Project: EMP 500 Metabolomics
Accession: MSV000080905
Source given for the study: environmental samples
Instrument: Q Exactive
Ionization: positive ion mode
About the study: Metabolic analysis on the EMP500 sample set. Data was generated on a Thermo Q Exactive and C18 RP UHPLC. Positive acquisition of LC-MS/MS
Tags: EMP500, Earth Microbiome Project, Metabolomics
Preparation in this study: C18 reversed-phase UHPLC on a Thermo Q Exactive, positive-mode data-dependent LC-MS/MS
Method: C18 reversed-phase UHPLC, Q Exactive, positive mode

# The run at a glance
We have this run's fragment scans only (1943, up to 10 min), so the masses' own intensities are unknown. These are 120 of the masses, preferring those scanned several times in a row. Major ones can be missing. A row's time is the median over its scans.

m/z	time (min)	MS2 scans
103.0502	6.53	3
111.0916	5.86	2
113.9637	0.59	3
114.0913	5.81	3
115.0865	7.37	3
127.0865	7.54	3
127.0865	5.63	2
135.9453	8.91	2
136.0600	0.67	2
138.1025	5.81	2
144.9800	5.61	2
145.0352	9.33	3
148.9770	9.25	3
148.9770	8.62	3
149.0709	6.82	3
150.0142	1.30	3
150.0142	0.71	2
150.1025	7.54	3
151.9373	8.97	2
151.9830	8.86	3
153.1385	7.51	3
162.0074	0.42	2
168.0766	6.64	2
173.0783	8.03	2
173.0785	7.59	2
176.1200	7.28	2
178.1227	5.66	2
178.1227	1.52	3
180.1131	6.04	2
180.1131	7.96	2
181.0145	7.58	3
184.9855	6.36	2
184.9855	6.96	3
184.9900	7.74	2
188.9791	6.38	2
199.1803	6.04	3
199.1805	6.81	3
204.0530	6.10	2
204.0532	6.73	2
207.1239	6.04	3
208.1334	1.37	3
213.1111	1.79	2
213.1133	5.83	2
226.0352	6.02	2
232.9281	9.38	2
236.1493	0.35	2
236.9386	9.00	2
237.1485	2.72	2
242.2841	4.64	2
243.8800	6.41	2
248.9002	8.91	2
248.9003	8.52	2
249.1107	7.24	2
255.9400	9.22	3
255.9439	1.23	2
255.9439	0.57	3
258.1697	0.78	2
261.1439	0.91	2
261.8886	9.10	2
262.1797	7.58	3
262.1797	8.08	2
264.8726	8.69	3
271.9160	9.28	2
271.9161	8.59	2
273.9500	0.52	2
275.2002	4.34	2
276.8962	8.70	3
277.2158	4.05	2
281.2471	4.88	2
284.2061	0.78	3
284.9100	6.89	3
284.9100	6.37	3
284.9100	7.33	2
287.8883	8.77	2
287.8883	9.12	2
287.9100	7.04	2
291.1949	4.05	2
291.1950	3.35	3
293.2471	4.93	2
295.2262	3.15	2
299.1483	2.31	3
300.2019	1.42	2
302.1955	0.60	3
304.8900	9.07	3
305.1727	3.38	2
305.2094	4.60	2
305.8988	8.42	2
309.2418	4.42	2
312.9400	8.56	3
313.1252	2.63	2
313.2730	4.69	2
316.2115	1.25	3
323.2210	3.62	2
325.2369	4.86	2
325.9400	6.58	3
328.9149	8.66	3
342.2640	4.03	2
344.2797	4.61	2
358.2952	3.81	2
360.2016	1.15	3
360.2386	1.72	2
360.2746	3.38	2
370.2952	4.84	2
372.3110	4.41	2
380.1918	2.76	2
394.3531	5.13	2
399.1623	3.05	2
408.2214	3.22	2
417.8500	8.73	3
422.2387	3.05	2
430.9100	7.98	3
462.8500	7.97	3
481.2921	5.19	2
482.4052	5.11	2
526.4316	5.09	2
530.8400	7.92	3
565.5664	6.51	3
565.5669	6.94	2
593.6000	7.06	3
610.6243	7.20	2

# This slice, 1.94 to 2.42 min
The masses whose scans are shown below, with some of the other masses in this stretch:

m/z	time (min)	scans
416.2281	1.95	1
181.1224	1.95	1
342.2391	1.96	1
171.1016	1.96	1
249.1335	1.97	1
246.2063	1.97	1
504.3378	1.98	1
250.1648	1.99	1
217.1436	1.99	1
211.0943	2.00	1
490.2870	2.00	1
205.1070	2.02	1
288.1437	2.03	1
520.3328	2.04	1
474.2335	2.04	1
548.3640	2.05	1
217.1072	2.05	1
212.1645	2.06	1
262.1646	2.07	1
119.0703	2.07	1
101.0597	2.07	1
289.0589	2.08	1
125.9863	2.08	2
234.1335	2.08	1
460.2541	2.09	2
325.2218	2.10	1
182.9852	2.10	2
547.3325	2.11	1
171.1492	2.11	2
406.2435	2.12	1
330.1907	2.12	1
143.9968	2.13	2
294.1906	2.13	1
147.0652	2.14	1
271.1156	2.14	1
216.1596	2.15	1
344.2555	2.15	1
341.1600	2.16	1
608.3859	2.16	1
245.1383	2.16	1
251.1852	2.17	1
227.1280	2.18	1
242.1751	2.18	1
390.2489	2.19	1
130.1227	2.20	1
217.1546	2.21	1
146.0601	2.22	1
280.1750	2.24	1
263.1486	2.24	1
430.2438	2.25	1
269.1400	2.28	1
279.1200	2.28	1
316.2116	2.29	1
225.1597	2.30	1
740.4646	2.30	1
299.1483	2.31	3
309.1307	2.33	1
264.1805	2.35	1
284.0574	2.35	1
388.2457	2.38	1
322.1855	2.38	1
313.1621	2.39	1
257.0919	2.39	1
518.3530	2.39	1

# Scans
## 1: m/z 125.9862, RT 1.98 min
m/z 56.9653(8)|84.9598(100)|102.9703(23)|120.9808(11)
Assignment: Probably not a sample metabolite as such: calcium adduct ion, CaC3H4NO2+. Estimated probability 0.65.

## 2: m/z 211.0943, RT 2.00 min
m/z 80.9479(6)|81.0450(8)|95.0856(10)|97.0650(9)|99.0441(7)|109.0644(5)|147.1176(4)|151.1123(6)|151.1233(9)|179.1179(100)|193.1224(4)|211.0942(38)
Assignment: Composition C9H16NaO4+; not identified further. This scan alone may not settle the call.

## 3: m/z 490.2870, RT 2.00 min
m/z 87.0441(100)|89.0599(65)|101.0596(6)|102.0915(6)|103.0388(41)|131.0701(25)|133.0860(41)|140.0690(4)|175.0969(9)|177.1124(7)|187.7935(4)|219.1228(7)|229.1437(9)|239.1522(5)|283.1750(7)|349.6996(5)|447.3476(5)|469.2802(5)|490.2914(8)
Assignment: C20H44NO12+; most likely C20H40O12 as [M+NH4]+. No structure assigned. Estimated probability 0.87.
Fragment ions: m/z 87.0441 C4H7O2+; m/z 89.0599 C4H9O2+; m/z 101.0596 C5H9O2+; m/z 103.0388 C4H7O3+; m/z 131.0701 C6H11O3+; m/z 133.0860 C6H13O3+; m/z 175.0969 C8H15O4+; m/z 177.1124 C8H17O4+; m/z 219.1228 C10H19O5+; m/z 229.1437 C12H21O4+; m/z 283.1750 C12H27O7+; m/z 490.2914 C20H44NO12+ precursor

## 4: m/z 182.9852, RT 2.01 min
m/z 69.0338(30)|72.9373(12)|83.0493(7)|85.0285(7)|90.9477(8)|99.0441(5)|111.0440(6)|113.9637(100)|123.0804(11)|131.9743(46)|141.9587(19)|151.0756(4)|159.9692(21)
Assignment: Reads as inorganic or metal-containing ion. Estimated probability 0.80.

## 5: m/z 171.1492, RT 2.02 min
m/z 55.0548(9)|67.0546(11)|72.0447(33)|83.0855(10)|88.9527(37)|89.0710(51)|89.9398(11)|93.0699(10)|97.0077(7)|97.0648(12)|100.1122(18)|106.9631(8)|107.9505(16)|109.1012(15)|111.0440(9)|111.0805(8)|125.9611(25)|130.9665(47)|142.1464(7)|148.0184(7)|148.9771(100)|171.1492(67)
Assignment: C9H19N2O+; most likely C9H18N2O as [M+H]+. No structure assigned. Much of the strong signal is not assigned to this ion.

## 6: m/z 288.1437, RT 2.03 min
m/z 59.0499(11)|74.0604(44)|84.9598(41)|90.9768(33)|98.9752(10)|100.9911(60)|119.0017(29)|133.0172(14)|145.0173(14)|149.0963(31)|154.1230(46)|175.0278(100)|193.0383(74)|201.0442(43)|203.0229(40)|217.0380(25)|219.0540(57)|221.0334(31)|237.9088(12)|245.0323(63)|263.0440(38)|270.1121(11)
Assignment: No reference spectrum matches. Formula: undetermined. Low-mass fragments fit 154.1230 C9H16NO+, 149.0963 C10H13O+, 74.0604 C3H8NO+, 59.0499 C3H7O+.

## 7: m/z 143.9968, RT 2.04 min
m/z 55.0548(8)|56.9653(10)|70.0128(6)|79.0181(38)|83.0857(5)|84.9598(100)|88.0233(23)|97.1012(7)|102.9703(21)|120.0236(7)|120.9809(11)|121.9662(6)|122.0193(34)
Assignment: Reads as inorganic or metal-containing ion. This scan alone may not settle the call. Estimated probability 0.78.

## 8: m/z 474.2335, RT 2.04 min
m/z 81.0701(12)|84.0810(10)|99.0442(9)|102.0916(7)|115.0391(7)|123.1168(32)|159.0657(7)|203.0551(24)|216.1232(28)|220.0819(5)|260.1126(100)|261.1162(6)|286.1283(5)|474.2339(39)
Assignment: Ion formula probably C22H36NO10+. Estimated probability 0.70.
Fragment ions: m/z 81.0701 C6H9+; m/z 84.0810 C5H10N+; m/z 99.0442 C5H7O2+; m/z 102.0916 C5H12NO+; m/z 115.0391 C5H7O3+; m/z 123.1168 C9H15+; m/z 159.0657 C7H11O4+; m/z 203.0551 C8H11O6+; m/z 216.1232 C10H18NO4+; m/z 220.0819 C8H14NO6+; m/z 260.1126 C11H18NO6+; m/z 286.1283 C13H20NO6+ (loss of C9H16O4); m/z 474.2339 C22H36NO10+ precursor

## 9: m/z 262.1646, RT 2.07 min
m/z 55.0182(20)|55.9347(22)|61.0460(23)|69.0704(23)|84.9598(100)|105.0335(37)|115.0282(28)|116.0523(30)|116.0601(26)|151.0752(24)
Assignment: Composition C12H24NO5+; not identified further. This scan alone may not settle the call.

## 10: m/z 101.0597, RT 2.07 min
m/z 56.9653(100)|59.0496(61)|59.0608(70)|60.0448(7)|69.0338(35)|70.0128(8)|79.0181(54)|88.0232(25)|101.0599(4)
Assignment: Composition C5H9O2+; not identified further. This scan alone may not settle the call. Much of the strong signal is not assigned to this ion.

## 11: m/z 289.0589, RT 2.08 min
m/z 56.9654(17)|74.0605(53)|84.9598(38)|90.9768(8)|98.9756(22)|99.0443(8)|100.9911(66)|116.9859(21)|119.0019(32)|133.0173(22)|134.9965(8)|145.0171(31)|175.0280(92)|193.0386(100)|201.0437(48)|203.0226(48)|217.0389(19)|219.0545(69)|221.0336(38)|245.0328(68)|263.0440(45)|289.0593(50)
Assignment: Probably not a sample metabolite as such: calcium adduct ion, CaC10H17O7+. Estimated probability 0.75.

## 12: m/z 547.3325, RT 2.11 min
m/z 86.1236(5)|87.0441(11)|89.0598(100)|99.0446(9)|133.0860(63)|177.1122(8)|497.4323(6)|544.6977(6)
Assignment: Likely dodecaethylene glycol, OCCOCCOCCOCCOCCOCCOCCOCCOCCOCCOCCOCCO (C24H50O13, [M+H]+). Estimated probability 0.83. Likely class: Organooxygen compounds.
Possible structures for C24H50O13 [M+H]+ (probability): dodecaethylene glycol, OCCOCCOCCOCCOCCOCCOCCOCCOCCOCCOCCOCCO 0.83; something else 0.17
Fragment ions: m/z 87.0441 C4H7O2+; m/z 89.0598 C4H9O2+ (*CCOCCO); m/z 99.0446 C5H7O2+; m/z 133.0860 C6H13O3+ (*CCOCCOCCO); m/z 177.1122 C8H17O4+ (*CCOCCOCCOCCO)

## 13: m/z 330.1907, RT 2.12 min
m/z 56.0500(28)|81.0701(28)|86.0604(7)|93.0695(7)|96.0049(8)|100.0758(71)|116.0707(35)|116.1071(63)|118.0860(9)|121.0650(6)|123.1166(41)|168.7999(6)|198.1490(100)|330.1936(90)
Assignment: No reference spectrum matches. Candidate ion formulas, none certain: C16H28NO6+, score 0.90. Assuming C16H28NO6+: peaks explained: 198.1490 C11H20NO2+, 123.1166 C9H15+, 121.0650 C8H9O+, 118.0860 C5H12NO2+, 116.1071 C6H14NO+, 116.0707 C5H10NO2+, 100.0758 C5H10NO+, 93.0695 C7H9+, 86.0604 C4H8NO+, 81.0701 C6H9+, 56.0500 C3H6N+. Losses from the precursor: C5H8O4 to 198.1490.

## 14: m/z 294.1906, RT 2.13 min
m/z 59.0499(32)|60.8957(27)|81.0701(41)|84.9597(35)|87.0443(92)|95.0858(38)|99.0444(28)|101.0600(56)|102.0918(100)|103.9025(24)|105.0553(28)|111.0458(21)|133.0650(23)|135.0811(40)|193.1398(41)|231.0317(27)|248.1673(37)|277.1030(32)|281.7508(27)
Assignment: Ion formula probably C13H28NO6+. This scan alone may not settle the call. Estimated probability 0.80.
Fragment ions: m/z 59.0499 C3H7O+; m/z 81.0701 C6H9+; m/z 87.0443 C4H7O2+; m/z 95.0858 C7H11+; m/z 99.0444 C5H7O2+; m/z 101.0600 C5H9O2+ (loss of C8H19NO4); m/z 105.0553 C4H9O3+ (loss of C9H19NO3); m/z 133.0650 C9H9O+; m/z 135.0811 C9H11O+

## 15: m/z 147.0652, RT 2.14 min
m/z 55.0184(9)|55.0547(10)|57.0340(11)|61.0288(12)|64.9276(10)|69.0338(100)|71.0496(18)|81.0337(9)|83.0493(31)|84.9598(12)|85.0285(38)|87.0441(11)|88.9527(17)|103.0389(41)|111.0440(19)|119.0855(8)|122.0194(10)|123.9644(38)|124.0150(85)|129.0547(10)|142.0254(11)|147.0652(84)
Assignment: Composition C6H11O4+; not identified further. Estimated probability 1.00.
Possible structures (probability): Isosorbide, OC1COC2C(O)COC12 as [M+H]+ 0.21; 1,5-anhydro-glucitol, OCC1OCC(O)C(O)C1O as [M+H-H2O]+ 0.08; Arabino-2-deoxyhexose, OCC1OC(O)CC(O)C1O as [M+H-H2O]+ 0.07; 2-[(1R)-1,2-dihydroxyethyl]oxolane-3,4-diol, OCC(O)C1OCC(O)C1O as [M+H-H2O]+ 0.05; 5-[(1R)-1,2-dihydroxyethyl]oxolane-2,4-diol, OCC(O)C1OC(O)CC1O as [M+H-H2O]+ 0.03; something else 0.56
Fragment ions: m/z 55.0184 C3H3O+ (loss of C3H8O3); m/z 55.0547 C4H7+ (loss of C2H4O4); m/z 57.0340 C3H5O+ (loss of C3H6O3); m/z 61.0288 C2H5O2+ (loss of C4H6O2); m/z 69.0338 C4H5O+ (loss of C2H6O3); m/z 71.0496 C4H7O+ (loss of C2H4O3); m/z 81.0337 C5H5O+; m/z 83.0493 C5H7O+ (loss of CH2O2 + H2O); m/z 85.0285 C4H5O2+ (loss of C2H6O2); m/z 87.0441 C4H7O2+ (loss of C2H4O2); m/z 103.0389 C4H7O3+ (loss of C2H4O); m/z 111.0440 C6H7O2+ (loss of 2 H2O); m/z 129.0547 C6H9O3+ (loss of H2O); m/z 147.0652 C6H11O4+ precursor

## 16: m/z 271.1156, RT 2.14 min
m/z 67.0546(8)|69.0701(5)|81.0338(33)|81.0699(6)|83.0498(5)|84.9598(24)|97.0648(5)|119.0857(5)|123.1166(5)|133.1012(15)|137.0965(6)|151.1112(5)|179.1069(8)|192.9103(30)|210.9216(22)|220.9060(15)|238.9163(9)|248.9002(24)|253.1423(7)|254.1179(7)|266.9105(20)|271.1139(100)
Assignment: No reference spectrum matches. Formula: undetermined. Low-mass fragments fit 133.1012 C10H13+, 123.1166 C9H15+, 119.0857 C9H11+, 83.0498 C5H7O+, 81.0699 C6H9+, 81.0338 C5H5O+, 69.0701 C5H9+, 67.0546 C5H7+.

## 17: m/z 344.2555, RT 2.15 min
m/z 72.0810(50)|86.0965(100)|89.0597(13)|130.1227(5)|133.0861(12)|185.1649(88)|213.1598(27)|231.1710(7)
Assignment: C17H34N3O4+; most likely C17H33N3O4 as [M+H]+. No structure assigned. Estimated probability 0.96. Likely class: Polypeptides.
Possible structures for C17H33N3O4 [M+H]+ (probability): Val-Ile-Ile, CCC(C)C(NC(=O)C(NC(=O)C(N)C(C)C)C(C)CC)C(=O)O 0.06; Val-Ile-Leu, CCC(C)C(NC(=O)C(N)C(C)C)C(=O)NC(CC(C)C)C(=O)O 0.04; Val-Leu-Ile, CCC(C)C(NC(=O)C(CC(C)C)NC(=O)C(N)C(C)C)C(=O)O 0.03; something else 0.87
Fragment ions: m/z 72.0810 C4H10N+; m/z 86.0965 C5H12N+; m/z 130.1227 C7H16NO+; m/z 185.1649 C10H21N2O+ (loss of C7H13NO3); m/z 213.1598 C11H21N2O2+ (loss of C6H13NO2); m/z 231.1710 C11H23N2O3+ (loss of C6H11NO)

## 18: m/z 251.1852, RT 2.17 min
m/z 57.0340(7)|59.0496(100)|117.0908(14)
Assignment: Tentatively Tetrapropylene glycol, CC(O)COC(C)COC(C)COC(C)CO (C12H26O5, [M+H]+). Estimated probability 0.52. Likely class: Organooxygen compounds.
Possible structures for C12H26O5 [M+H]+ (probability): Tetrapropylene glycol, CC(O)COC(C)COC(C)COC(C)CO 0.52; CC(O)COCC(C)OC(C)COCC(C)O 0.07; 1-[2-[2-(2-hydroxypropoxy)propoxy]propoxy]propan-2-ol, CC(O)COCC(C)OCC(C)OCC(C)O 0.06; 3-[3-[3-(3-hydroxypropoxy)propoxy]propoxy]propan-1-ol, OCCCOCCCOCCCOCCCO 0.04; something else 0.31
Fragment ions: m/z 57.0340 C3H5O+; m/z 59.0496 C3H7O+ (loss of C9H20O4); m/z 117.0908 C6H13O2+ (loss of C6H14O3)

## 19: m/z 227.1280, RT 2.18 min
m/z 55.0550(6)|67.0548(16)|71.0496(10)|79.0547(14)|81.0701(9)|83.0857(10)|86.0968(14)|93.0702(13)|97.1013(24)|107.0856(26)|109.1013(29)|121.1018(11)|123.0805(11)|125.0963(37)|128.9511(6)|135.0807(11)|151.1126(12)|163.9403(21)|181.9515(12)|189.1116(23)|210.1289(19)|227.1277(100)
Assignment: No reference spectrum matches. Formula: undetermined. Losses from the precursor: C6H10O4 to 81.0701. Low-mass fragments fit 151.1126 C10H15O+, 135.0807 C9H11O+, 125.0963 C8H13O+, 123.0805 C8H11O+, 121.1018 C9H13+, 109.1013 C8H13+, 107.0856 C8H11+, 97.1013 C7H13+, 93.0702 C7H9+, 86.0968 C5H12N+, 83.0857 C6H11+, 81.0701 C6H9+, 79.0547 C6H7+, 71.0496 C4H7O+, 67.0548 C5H7+, 55.0550 C4H7+. Often a marker: 86.0968 (leucine or isoleucine immonium); isomers are possible.

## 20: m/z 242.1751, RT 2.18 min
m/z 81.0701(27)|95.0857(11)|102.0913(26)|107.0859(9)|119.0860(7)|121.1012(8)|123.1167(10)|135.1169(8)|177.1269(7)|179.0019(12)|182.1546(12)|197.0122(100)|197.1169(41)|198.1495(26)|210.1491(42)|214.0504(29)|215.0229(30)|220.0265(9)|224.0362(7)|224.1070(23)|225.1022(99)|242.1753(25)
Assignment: Composition C13H24NO3+; not identified further. This scan alone may not settle the call.

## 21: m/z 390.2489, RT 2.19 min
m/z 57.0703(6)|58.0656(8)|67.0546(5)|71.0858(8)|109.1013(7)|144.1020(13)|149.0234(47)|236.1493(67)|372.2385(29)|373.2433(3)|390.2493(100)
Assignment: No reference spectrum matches. Formula: undetermined. Losses from the precursor: H2O to 372.2385. Low-mass fragments fit 144.1020 C7H14NO2+, 109.1013 C8H13+, 71.0858 C5H11+, 67.0546 C5H7+, 58.0656 C3H8N+, 57.0703 C4H9+.

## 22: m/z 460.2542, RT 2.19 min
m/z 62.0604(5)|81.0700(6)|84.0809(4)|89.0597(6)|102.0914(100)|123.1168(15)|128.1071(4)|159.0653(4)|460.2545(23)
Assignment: Ion formula probably C22H38NO9+. This scan alone may not settle the call. Estimated probability 0.78.
Fragment ions: m/z 62.0604 C2H8NO+; m/z 81.0700 C6H9+; m/z 84.0809 C5H10N+; m/z 89.0597 C4H9O2+; m/z 102.0914 C5H12NO+; m/z 123.1168 C9H15+; m/z 128.1071 C7H14NO+; m/z 159.0653 C7H11O4+; m/z 460.2545 C22H38NO9+ precursor

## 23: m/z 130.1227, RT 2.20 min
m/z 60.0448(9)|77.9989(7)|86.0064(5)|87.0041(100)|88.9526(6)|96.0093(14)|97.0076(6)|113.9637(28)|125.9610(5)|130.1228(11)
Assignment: Ion formula probably C7H16NO+. Much of the strong signal is not assigned to this ion.

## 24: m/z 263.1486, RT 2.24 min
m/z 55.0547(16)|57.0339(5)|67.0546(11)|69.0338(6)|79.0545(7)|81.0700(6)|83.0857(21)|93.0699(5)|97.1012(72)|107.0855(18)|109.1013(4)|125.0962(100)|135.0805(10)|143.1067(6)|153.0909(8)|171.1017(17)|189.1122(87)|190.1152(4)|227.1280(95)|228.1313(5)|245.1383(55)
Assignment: [M+H]+ of C12H22O6. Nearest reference: MG 9:1;O2; the fit is partial. Only the carbons, unsaturation and extra oxygens of the chain are known. Class: monoacylglycerol.
Fragment ions: m/z 55.0547 C4H7+; m/z 57.0339 C3H5O+; m/z 67.0546 C5H7+ (loss of C7H16O6); m/z 69.0338 C4H5O+ (loss of C8H18O5); m/z 79.0545 C6H7+; m/z 81.0700 C6H9+ (loss of C6H14O6); m/z 83.0857 C6H11+ (loss of C6H12O6); m/z 93.0699 C7H9+; m/z 97.1012 C7H13+ (loss of C5H10O6); m/z 107.0855 C8H11+; m/z 109.1013 C8H13+ (loss of C4H10O6); m/z 125.0962 C8H13O+ (loss of C4H10O5); m/z 135.0805 C9H11O+; m/z 143.1067 C8H15O2+ (loss of C4H8O4); m/z 153.0909 C9H13O2+; m/z 171.1017 C9H15O3+ (loss of C3H8O3); m/z 189.1122 C9H17O4+ (loss of C3H6O2); m/z 227.1280 C12H19O4+ (loss of 2 H2O); m/z 245.1383 C12H21O5+ (loss of H2O)

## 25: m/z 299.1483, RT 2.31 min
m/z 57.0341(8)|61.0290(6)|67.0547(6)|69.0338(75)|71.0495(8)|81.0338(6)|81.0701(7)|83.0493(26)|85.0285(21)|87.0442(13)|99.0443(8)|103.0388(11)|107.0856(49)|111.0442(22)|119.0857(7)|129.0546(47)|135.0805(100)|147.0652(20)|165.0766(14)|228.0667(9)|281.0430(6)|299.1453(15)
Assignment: C15H23O6+; most likely C15H22O6 as [M+H]+. No structure assigned. Estimated probability 0.98.
Possible structures for C15H22O6 [M+H]+ (probability): Cc1ccc(C2OCC(O)C(C(O)C(O)CO)O2)cc1C 0.14; Cc1ccc(C2OC(CO)C(O)C(C(O)CO)O2)cc1C 0.11; Cc1ccc(C2OCC(O)C(C(O)C(O)CO)O2)c(C)c1 0.05; something else 0.70
Fragment ions: m/z 57.0341 C3H5O+; m/z 61.0290 C2H5O2+; m/z 67.0547 C5H7+; m/z 69.0338 C4H5O+; m/z 71.0495 C4H7O+; m/z 81.0338 C5H5O+; m/z 81.0701 C6H9+; m/z 83.0493 C5H7O+; m/z 85.0285 C4H5O2+; m/z 87.0442 C4H7O2+; m/z 99.0443 C5H7O2+; m/z 103.0388 C4H7O3+ (loss of C11H16O3); m/z 107.0856 C8H11+ (loss of C7H12O6); m/z 111.0442 C6H7O2+ (loss of C9H16O4); m/z 119.0857 C9H11+ (loss of C6H12O6); m/z 129.0546 C6H9O3+ (loss of C9H14O3); m/z 135.0805 C9H11O+ (loss of C6H12O5); m/z 147.0652 C6H11O4+ (loss of C9H12O2); m/z 165.0766 C6H13O5+ (loss of C9H10O)

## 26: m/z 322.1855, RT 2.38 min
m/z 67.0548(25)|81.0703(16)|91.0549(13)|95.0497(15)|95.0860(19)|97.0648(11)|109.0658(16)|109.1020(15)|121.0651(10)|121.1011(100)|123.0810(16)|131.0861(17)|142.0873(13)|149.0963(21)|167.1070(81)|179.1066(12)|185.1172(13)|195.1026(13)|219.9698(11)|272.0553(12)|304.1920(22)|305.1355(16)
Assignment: C14H28NO7+; most likely C14H24O7 as [M+NH4]+. No structure assigned. Estimated probability 0.97.
Possible structures for C14H24O7 [M+NH4]+ (probability): CC(=O)OCC(O)C1(C)CCC(C(C)(O)COC(C)=O)O1 0.29; CC(=O)OCC(C)(O)C1CCC(C(C)(O)COC(C)=O)O1 0.14; something else 0.57
Fragment ions: m/z 67.0548 C5H7+; m/z 81.0703 C6H9+; m/z 91.0549 C7H7+; m/z 95.0497 C6H7O+; m/z 95.0860 C7H11+; m/z 97.0648 C6H9O+; m/z 109.0658 C7H9O+; m/z 109.1020 C8H13+; m/z 121.0651 C8H9O+; m/z 121.1011 C9H13+; m/z 123.0810 C8H11O+; m/z 131.0861 C10H11+; m/z 149.0963 C10H13O+; m/z 167.1070 C10H15O2+; m/z 179.1066 C11H15O2+; m/z 185.1172 C10H17O3+ (loss of C4H11NO4); m/z 195.1026 C11H15O3+

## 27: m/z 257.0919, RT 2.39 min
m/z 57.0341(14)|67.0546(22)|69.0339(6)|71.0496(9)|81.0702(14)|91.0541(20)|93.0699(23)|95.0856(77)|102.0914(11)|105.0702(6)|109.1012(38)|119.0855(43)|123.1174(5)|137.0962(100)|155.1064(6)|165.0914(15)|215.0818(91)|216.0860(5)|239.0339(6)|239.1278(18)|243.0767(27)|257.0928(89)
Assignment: Composition C14H13N2O3+; not identified further. This scan alone may not settle the call.

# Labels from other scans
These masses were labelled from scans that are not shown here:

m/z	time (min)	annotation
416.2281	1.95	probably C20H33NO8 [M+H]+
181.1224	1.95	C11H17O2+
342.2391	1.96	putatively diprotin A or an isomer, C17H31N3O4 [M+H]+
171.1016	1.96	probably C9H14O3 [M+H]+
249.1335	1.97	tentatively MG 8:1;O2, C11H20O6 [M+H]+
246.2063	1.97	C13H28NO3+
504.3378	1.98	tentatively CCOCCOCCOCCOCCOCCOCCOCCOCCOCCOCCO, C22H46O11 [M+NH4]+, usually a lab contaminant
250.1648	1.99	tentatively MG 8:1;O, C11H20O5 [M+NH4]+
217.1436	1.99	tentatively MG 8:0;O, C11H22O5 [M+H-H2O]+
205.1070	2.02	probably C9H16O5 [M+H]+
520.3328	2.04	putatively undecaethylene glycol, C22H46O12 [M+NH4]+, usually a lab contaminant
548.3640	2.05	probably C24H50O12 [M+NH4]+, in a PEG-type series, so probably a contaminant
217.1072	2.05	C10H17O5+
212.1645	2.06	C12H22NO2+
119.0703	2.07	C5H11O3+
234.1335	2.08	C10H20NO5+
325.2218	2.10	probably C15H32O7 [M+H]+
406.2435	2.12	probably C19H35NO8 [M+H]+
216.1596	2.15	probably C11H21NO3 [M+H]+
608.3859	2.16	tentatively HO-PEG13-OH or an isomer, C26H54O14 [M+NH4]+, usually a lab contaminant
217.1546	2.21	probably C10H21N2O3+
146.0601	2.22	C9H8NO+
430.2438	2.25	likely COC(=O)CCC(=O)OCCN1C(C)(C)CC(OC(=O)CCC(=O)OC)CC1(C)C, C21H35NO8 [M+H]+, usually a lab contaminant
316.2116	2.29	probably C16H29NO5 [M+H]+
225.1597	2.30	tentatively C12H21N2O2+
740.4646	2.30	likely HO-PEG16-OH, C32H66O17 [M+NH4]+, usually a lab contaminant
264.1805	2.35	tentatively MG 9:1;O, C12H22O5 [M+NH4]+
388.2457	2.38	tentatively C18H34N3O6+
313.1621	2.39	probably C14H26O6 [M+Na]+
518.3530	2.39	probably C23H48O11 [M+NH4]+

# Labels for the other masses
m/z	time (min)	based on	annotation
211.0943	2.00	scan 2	probably C9H16NaO4+
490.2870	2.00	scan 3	probably C20H40O12 [M+NH4]+
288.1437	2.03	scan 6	unlabelled
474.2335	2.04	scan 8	tentatively C22H36NO10+
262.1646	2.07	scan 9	probably C12H24NO5+
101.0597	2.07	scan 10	probably C5H9O2+ (the spectrum may be mixed)
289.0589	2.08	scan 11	probably a calcium adduct ion
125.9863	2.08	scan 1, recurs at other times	probably a calcium adduct ion (perhaps background, or a peak's tail)
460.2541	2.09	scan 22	tentatively C22H38NO9+
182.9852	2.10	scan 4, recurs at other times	probably an inorganic or metal-containing ion (perhaps background, or a peak's tail)
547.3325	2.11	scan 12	likely dodecaethylene glycol, C24H50O13 [M+H]+, usually a lab contaminant
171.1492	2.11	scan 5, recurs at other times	probably C9H18N2O [M+H]+ (the spectrum may be mixed) (perhaps background, or a peak's tail)
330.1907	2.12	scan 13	unlabelled
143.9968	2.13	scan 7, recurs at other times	probably an inorganic or metal-containing ion (perhaps background, or a peak's tail)
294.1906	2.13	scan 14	tentatively C13H28NO6+
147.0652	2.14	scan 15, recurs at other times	C6H11O4+ (perhaps background, or a peak's tail)
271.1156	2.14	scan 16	unlabelled
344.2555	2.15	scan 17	probably C17H33N3O4 [M+H]+
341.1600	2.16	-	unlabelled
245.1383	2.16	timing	probably [M+H-H2O]+ of the molecule that gives 263.1486 (tentatively MG 9:1;O2 or an isomer)
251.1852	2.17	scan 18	tentatively Tetrapropylene glycol, C12H26O5 [M+H]+, usually a lab contaminant
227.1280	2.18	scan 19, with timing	probably [M+H-2H2O]+ of the molecule that gives 263.1486 (tentatively MG 9:1;O2 or an isomer)
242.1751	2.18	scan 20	probably C13H24NO3+
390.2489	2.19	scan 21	unlabelled
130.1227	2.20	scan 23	tentatively C7H16NO+ (the spectrum may be mixed)
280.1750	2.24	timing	probably [M+NH4]+ of the molecule that gives 263.1486 (tentatively MG 9:1;O2 or an isomer)
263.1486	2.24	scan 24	tentatively MG 9:1;O2 or an isomer, C12H22O6 [M+H]+
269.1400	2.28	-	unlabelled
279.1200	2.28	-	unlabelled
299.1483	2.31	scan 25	probably C15H22O6 [M+H]+
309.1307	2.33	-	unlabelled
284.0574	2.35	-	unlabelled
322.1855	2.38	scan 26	probably C14H24O7 [M+NH4]+
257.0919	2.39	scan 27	probably C14H13N2O3+

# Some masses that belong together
- At 2.24 min, 4 masses probably come from one molecule, tentatively MG 9:1;O2 or an isomer (C12H22O6): 263.1486 [M+H]+, 280.1750 [M+NH4]+, 245.1383 [M+H-H2O]+ and 227.1280 [M+H-2H2O]+.